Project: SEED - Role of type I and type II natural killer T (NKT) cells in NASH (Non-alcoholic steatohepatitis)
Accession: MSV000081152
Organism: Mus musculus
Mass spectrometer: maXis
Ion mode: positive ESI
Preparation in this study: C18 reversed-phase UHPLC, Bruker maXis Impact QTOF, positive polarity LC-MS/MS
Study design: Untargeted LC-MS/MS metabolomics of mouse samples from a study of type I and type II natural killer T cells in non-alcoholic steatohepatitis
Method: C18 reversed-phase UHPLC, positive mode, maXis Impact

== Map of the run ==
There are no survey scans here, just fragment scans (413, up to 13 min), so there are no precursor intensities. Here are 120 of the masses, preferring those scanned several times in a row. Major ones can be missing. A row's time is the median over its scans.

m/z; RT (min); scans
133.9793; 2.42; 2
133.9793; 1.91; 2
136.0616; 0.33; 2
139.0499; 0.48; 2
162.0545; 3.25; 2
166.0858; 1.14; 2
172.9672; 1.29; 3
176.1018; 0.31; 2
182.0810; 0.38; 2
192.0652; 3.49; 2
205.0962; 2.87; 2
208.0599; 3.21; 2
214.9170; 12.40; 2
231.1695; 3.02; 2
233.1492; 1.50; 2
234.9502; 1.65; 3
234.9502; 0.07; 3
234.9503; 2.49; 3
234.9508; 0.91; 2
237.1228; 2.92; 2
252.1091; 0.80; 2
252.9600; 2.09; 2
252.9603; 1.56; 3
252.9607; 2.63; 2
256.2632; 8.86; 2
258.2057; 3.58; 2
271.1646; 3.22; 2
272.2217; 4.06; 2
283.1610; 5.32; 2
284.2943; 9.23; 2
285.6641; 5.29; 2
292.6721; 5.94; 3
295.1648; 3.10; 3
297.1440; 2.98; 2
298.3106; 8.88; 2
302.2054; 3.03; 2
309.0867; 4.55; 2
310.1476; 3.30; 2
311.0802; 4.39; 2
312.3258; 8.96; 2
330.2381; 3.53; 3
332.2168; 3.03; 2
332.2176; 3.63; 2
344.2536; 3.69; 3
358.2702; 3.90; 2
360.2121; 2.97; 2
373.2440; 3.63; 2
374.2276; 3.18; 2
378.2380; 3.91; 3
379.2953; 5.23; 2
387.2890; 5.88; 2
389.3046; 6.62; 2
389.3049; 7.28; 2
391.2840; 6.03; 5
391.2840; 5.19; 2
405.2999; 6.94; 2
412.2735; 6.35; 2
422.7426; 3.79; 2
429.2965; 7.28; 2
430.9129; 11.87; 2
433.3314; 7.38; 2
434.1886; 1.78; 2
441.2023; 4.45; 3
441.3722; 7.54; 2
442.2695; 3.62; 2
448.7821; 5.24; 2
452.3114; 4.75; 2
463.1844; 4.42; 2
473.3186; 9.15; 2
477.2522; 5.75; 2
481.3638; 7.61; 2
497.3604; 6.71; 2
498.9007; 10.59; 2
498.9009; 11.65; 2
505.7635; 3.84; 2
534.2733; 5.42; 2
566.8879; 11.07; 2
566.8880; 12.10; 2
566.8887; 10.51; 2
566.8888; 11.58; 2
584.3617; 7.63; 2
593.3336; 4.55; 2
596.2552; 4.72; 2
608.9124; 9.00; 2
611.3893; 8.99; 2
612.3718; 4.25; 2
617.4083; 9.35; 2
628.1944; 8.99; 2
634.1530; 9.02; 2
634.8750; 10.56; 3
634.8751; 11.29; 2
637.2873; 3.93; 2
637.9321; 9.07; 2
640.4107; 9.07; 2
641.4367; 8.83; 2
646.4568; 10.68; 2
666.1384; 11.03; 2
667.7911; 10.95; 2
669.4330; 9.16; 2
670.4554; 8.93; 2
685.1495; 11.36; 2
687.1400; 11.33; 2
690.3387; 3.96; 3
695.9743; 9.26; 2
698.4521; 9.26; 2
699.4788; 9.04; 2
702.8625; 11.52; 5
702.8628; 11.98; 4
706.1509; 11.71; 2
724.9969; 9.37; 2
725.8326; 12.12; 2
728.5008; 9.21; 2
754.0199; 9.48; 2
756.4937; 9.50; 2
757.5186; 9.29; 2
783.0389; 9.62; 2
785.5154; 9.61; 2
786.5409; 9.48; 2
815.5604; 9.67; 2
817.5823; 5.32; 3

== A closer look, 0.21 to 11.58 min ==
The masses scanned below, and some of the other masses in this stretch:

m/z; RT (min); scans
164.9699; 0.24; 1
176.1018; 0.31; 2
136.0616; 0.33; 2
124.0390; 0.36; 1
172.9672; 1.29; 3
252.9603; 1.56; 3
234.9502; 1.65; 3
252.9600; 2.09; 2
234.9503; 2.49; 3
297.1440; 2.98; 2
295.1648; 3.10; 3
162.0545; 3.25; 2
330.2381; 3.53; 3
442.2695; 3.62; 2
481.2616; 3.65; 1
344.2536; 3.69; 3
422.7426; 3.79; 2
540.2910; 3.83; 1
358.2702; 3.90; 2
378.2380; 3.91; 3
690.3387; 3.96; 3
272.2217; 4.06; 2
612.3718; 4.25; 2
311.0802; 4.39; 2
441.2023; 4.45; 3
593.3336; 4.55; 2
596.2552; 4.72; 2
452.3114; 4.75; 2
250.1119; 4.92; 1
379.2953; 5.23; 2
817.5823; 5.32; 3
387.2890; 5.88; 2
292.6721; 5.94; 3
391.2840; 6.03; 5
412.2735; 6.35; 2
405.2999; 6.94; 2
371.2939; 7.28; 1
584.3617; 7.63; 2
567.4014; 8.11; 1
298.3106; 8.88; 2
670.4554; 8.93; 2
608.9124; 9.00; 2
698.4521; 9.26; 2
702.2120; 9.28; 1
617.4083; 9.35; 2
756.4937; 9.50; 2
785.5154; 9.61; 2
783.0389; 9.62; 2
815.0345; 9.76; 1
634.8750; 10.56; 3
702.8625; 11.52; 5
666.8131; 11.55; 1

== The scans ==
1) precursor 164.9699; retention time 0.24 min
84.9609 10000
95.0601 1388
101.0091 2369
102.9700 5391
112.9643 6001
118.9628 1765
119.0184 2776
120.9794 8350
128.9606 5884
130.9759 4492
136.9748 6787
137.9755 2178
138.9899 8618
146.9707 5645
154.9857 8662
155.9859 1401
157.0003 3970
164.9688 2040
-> Reads as inorganic or metal-containing ion.

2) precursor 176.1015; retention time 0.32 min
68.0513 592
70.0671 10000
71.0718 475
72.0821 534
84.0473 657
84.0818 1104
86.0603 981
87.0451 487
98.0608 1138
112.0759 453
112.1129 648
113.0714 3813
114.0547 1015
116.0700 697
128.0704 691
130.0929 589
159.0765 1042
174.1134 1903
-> Low-mass fragments fit 159.0765 C6H11N2O3+, 128.0704 C6H10NO2+, 116.0700 C5H10NO2+, 114.0547 C5H8NO2+, 113.0714 C5H9N2O+, 86.0603 C4H8NO+. Formula: undetermined. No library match.

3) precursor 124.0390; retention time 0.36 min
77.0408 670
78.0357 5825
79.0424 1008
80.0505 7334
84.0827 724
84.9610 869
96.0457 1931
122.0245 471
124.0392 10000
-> Tentative composition C6H6NO2+. This spectrum alone may not be enough to confirm it.

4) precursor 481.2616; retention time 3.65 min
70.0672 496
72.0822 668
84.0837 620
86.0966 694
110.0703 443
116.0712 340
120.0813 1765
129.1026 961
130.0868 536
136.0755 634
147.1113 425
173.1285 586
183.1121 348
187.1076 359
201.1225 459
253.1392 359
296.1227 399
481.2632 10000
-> Tentative composition C21H38N4NaO7+. Another ion of the same compound would help confirm this.
Annotated peaks: 86.0966 = C5H12N+ | 110.0703 = C5H8N3+ | 116.0712 = C5H10NO2+ | 120.0813 = C8H10N+ | 129.1026 = C6H13N2O+ | 130.0868 = C6H12NO2+ | 136.0755 = C8H10NO+ | 173.1285 = C8H17N2O2+ | 183.1121 = C9H15N2O2+ | 187.1076 = C8H15N2O3+ | 201.1225 = C9H17N2O3+ | 253.1392 = C9H21N2O6+ | 296.1227 = C13H18N3O5+ | 481.2632 = precursor

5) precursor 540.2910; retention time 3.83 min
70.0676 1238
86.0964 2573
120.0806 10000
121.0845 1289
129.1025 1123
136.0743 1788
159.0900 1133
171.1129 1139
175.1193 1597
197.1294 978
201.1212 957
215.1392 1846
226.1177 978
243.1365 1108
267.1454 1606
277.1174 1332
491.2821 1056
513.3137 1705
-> Low-mass fragments fit 171.1129 C8H15N2O2+, 129.1025 C6H13N2O+, 120.0806 C8H10N+, 86.0964 C5H12N+. Possible markers: 120.0806 (phenylalanine immonium), 86.0964 (leucine or isoleucine immonium). Formula: undetermined. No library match.

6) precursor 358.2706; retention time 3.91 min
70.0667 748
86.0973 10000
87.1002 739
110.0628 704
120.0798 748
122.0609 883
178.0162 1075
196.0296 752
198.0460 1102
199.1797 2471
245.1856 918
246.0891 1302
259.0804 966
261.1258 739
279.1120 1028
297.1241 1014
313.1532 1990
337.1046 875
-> Likely formula C18H35N3O4 ([M+H]+, ion C18H36N3O4+).

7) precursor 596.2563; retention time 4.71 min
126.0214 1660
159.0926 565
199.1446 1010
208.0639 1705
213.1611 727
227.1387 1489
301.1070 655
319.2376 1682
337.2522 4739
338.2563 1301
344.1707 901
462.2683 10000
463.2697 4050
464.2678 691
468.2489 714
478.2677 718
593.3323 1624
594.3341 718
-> Tentatively 3-Sulfocholyltaurine, CC(CCC(=O)NCCS(=O)(=O)O)C1CCC2C3C(O)CC4CC(OS(=O)(=O)O)CCC4(C)C3CC(O)C12C or a related isomer (C26H45NO10S2, [M+H]+).
Chance of each structure for C26H45NO10S2 [M+H]+: 40% 3-Sulfocholyltaurine, CC(CCC(=O)NCCS(=O)(=O)O)C1CCC2C3C(O)CC4CC(OS(=O)(=O)O)CCC4(C)C3CC(O)C12C | 13% CC(CCC(=O)NCCS(=O)(=O)O)C1CCC2C3C(OS(=O)(=O)O)CC4CC(O)CCC4(C)C3CC(O)C12C | 6% CC(CCC(=O)NCCS(=O)(=O)O)C1CCC2C3C(OS(=O)(=O)O)C(O)C4CC(O)CCC4(C)C3CCC12C | 41% other
Annotated peaks: 126.0214 = C2H8NO3S+ | 208.0639 = C7H14NO4S+ | 337.2522 = C24H33O+ | 464.2678 = C22H42NO7S+ (C4H4O3S lost)

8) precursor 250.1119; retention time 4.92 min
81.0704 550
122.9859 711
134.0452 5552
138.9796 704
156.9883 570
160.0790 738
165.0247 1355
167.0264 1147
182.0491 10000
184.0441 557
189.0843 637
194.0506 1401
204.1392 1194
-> Mass differences fit C5H8 to 182.0491. Low-mass fragments fit 81.0704 C6H9+. Formula: undetermined. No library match.

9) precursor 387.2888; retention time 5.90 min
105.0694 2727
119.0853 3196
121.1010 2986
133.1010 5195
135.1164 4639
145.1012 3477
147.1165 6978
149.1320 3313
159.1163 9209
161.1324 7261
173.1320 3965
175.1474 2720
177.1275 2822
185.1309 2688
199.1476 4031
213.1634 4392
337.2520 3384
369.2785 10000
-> [M+H-2H2O]+ of C25H42O5; probably COC(=O)CCC(C)C1CCC2C3C(O)C(O)C4CC(O)CCC4(C)C3CCC12C or a near isomer.
Chance of each structure: 23% COC(=O)CCC(C)C1CCC2C3C(O)C(O)C4CC(O)CCC4(C)C3CCC12C as [M+H-2H2O]+ | 8% COC(=O)CCC(C)C1CCC2C3C(O)CC4(O)CC(O)CCC4(C)C3CCC12C as [M+H-2H2O]+ | 4% COC(=O)CCC(C)C1CCC2C3CC(=O)C4CC(O)CCC4(C)C3CCC12C as [M+H-H2O]+ | 65% other
Annotated peaks: 105.0694 = C8H9+ | 119.0853 = C9H11+ | 121.1010 = C9H13+ | 133.1010 = C10H13+ | 135.1164 = C10H15+ | 145.1012 = C11H13+ | 147.1165 = C11H15+ | 149.1320 = C11H17+ | 159.1163 = C12H15+ | 161.1324 = C12H17+ | 173.1320 = C13H17+ | 175.1474 = C13H19+ | 177.1275 = C12H17O+ | 199.1476 = C15H19+ (C10H20O3 lost) | 213.1634 = C16H21+ (C9H18O3 lost) | 337.2520 = C24H33O+ | 369.2785 = C25H37O2+ (H2O lost)

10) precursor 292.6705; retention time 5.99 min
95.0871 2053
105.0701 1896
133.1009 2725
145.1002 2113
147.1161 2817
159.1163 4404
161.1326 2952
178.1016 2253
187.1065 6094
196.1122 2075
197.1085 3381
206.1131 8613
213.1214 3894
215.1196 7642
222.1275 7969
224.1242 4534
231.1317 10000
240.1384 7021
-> Formula: undetermined. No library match.

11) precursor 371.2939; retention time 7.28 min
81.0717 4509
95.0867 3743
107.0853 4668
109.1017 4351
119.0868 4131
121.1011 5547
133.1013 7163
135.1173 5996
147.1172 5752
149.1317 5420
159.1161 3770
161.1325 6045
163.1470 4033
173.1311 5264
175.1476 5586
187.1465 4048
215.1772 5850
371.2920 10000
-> [M+H-2H2O]+ of C25H42O4; probably Methyl Deoxycholate, COC(=O)CCC(C)C1CCC2C3CCC4CC(O)CCC4(C)C3CC(O)C12C or a near isomer. Class: Steroids and steroid derivatives.
Chance of each structure: 48% Methyl Deoxycholate, COC(=O)CCC(C)C1CCC2C3CCC4CC(O)CCC4(C)C3CC(O)C12C as [M+H-2H2O]+ | 6% COC(=O)CCC(C)C1CCC2C3C(O)CC4CC(O)CCC4(C)C3CCC12C as [M+H-2H2O]+ | 5% COC(=O)CCC(C)C1CCC2C3CCC4C=CCCC4(C)C3CC(O)C12C as [M+H-H2O]+ | 5% COC(=O)CCC(C)C1CCC2C3CCC4CC(O)CCC4(C)C3C(O)CC12C as [M+H-2H2O]+ | 3% CC(CCC(=O)O)C1(C)CCC2C3C(O)CC4CC(O)CCC4(C)C3CCC21C as [M+H-2H2O]+ | 33% other
Annotated peaks: 107.0853 = C8H11+ | 109.1017 = C8H13+ | 121.1011 = C9H13+ | 133.1013 = C10H13+ | 135.1173 = C10H15+ | 147.1172 = C11H15+ | 149.1317 = C11H17+ | 159.1161 = C12H15+ | 161.1325 = C12H17+ | 163.1470 = C12H19+ | 175.1476 = C13H19+ (C12H20O2 lost) | 371.2920 = precursor

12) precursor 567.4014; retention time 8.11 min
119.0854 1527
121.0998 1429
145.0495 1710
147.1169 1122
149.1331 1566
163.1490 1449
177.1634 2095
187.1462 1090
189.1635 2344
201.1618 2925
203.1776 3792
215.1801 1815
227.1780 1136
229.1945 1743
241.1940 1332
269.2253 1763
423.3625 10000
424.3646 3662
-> Tentative composition C36H55O5+.
Chance of each structure for C36H56O6 [M+H-H2O]+: 14% CC1=C(O)C(=O)CC(OC2CC(C)(C)CC3C4=CCC5C6(C)CCC(O)C(C)(CO)C6CCC5(C)C4(C)CCC23C)O1 | 86% other
Annotated peaks: 119.0854 = C9H11+ | 145.0495 = C6H9O4+ | 147.1169 = C11H15+ | 149.1331 = C11H17+ | 177.1634 = C13H21+ | 189.1635 = C14H21+ | 227.1780 = C17H23+ | 229.1945 = C17H25+ | 241.1940 = C18H25+ | 269.2253 = C20H29+ | 423.3625 = C30H47O+ (C6H8O4 lost)

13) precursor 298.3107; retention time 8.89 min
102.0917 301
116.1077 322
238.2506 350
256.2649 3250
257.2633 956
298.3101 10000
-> The ion is C19H40NO+. This scan alone may not settle the call.

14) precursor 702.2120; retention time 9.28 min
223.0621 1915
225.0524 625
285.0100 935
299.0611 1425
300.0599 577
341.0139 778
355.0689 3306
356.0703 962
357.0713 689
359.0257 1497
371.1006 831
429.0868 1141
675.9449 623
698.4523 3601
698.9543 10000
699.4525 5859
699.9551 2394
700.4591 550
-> Reads as siloxane background ion. This scan alone may not settle the call.

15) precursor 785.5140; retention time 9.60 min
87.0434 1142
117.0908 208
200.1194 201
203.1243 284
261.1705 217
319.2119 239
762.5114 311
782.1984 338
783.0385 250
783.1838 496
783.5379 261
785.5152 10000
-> Low-mass fragments fit 117.0908 C6H13O2+, 87.0434 C4H7O2+. Formula: undetermined. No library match.

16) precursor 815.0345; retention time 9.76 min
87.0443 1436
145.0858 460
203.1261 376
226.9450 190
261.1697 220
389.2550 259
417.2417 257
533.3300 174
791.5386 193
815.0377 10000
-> Low-mass fragments fit 145.0858 C7H13O3+, 87.0443 C4H7O2+. Formula: undetermined. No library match.

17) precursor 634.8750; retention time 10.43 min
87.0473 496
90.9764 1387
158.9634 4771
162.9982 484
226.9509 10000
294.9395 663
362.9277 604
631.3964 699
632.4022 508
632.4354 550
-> Reads as salt cluster ion.

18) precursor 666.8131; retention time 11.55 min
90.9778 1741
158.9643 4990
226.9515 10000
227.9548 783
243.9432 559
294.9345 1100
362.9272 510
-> Reads as inorganic or metal-containing ion.

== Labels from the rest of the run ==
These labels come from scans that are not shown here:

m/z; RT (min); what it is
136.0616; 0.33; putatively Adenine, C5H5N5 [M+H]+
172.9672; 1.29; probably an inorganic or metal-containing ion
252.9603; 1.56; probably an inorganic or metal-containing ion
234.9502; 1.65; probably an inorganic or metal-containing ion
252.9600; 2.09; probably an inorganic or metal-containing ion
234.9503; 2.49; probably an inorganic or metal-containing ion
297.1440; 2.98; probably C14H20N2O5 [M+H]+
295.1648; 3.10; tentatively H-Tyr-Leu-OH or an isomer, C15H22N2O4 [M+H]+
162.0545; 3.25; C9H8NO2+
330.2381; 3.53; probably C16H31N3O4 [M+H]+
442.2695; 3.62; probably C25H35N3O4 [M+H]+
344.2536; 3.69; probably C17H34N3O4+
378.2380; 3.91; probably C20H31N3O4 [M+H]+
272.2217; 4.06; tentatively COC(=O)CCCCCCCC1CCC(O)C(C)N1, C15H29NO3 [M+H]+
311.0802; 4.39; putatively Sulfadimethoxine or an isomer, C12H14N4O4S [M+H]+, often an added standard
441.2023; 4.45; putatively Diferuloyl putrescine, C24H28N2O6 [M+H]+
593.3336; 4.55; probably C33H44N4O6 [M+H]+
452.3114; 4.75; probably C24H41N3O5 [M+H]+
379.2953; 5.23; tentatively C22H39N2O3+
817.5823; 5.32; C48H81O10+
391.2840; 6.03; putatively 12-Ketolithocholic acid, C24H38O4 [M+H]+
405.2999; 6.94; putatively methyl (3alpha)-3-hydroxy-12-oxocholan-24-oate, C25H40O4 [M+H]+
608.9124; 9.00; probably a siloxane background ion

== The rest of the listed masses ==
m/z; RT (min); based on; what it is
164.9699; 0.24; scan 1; probably an inorganic or metal-containing ion
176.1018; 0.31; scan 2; no label
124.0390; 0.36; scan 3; tentatively C6H6NO2+
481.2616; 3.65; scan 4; tentatively C21H38N4NaO7+
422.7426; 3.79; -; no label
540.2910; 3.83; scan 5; no label
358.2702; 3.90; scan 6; probably C18H35N3O4 [M+H]+
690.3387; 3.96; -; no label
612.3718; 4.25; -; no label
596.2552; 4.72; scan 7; tentatively 3-Sulfocholyltaurine or an isomer, C26H45NO10S2 [M+H]+
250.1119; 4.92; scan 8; no label
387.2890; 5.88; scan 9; likely COC(=O)CCC(C)C1CCC2C3C(O)C(O)C4CC(O)CCC4(C)C3CCC12C or an isomer, C25H42O5 [M+H-2H2O]+
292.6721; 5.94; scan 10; no label
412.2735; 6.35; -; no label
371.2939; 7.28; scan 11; likely Methyl Deoxycholate or an isomer, C25H42O4 [M+H-2H2O]+
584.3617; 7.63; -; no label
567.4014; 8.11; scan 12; tentatively C36H55O5+
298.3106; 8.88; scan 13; probably C19H40NO+
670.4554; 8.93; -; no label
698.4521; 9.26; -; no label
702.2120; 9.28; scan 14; probably a siloxane background ion
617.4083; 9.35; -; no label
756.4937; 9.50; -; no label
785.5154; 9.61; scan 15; no label
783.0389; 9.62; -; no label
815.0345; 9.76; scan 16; no label
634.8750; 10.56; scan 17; probably a salt cluster ion
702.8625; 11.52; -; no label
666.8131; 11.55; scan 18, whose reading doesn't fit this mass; no label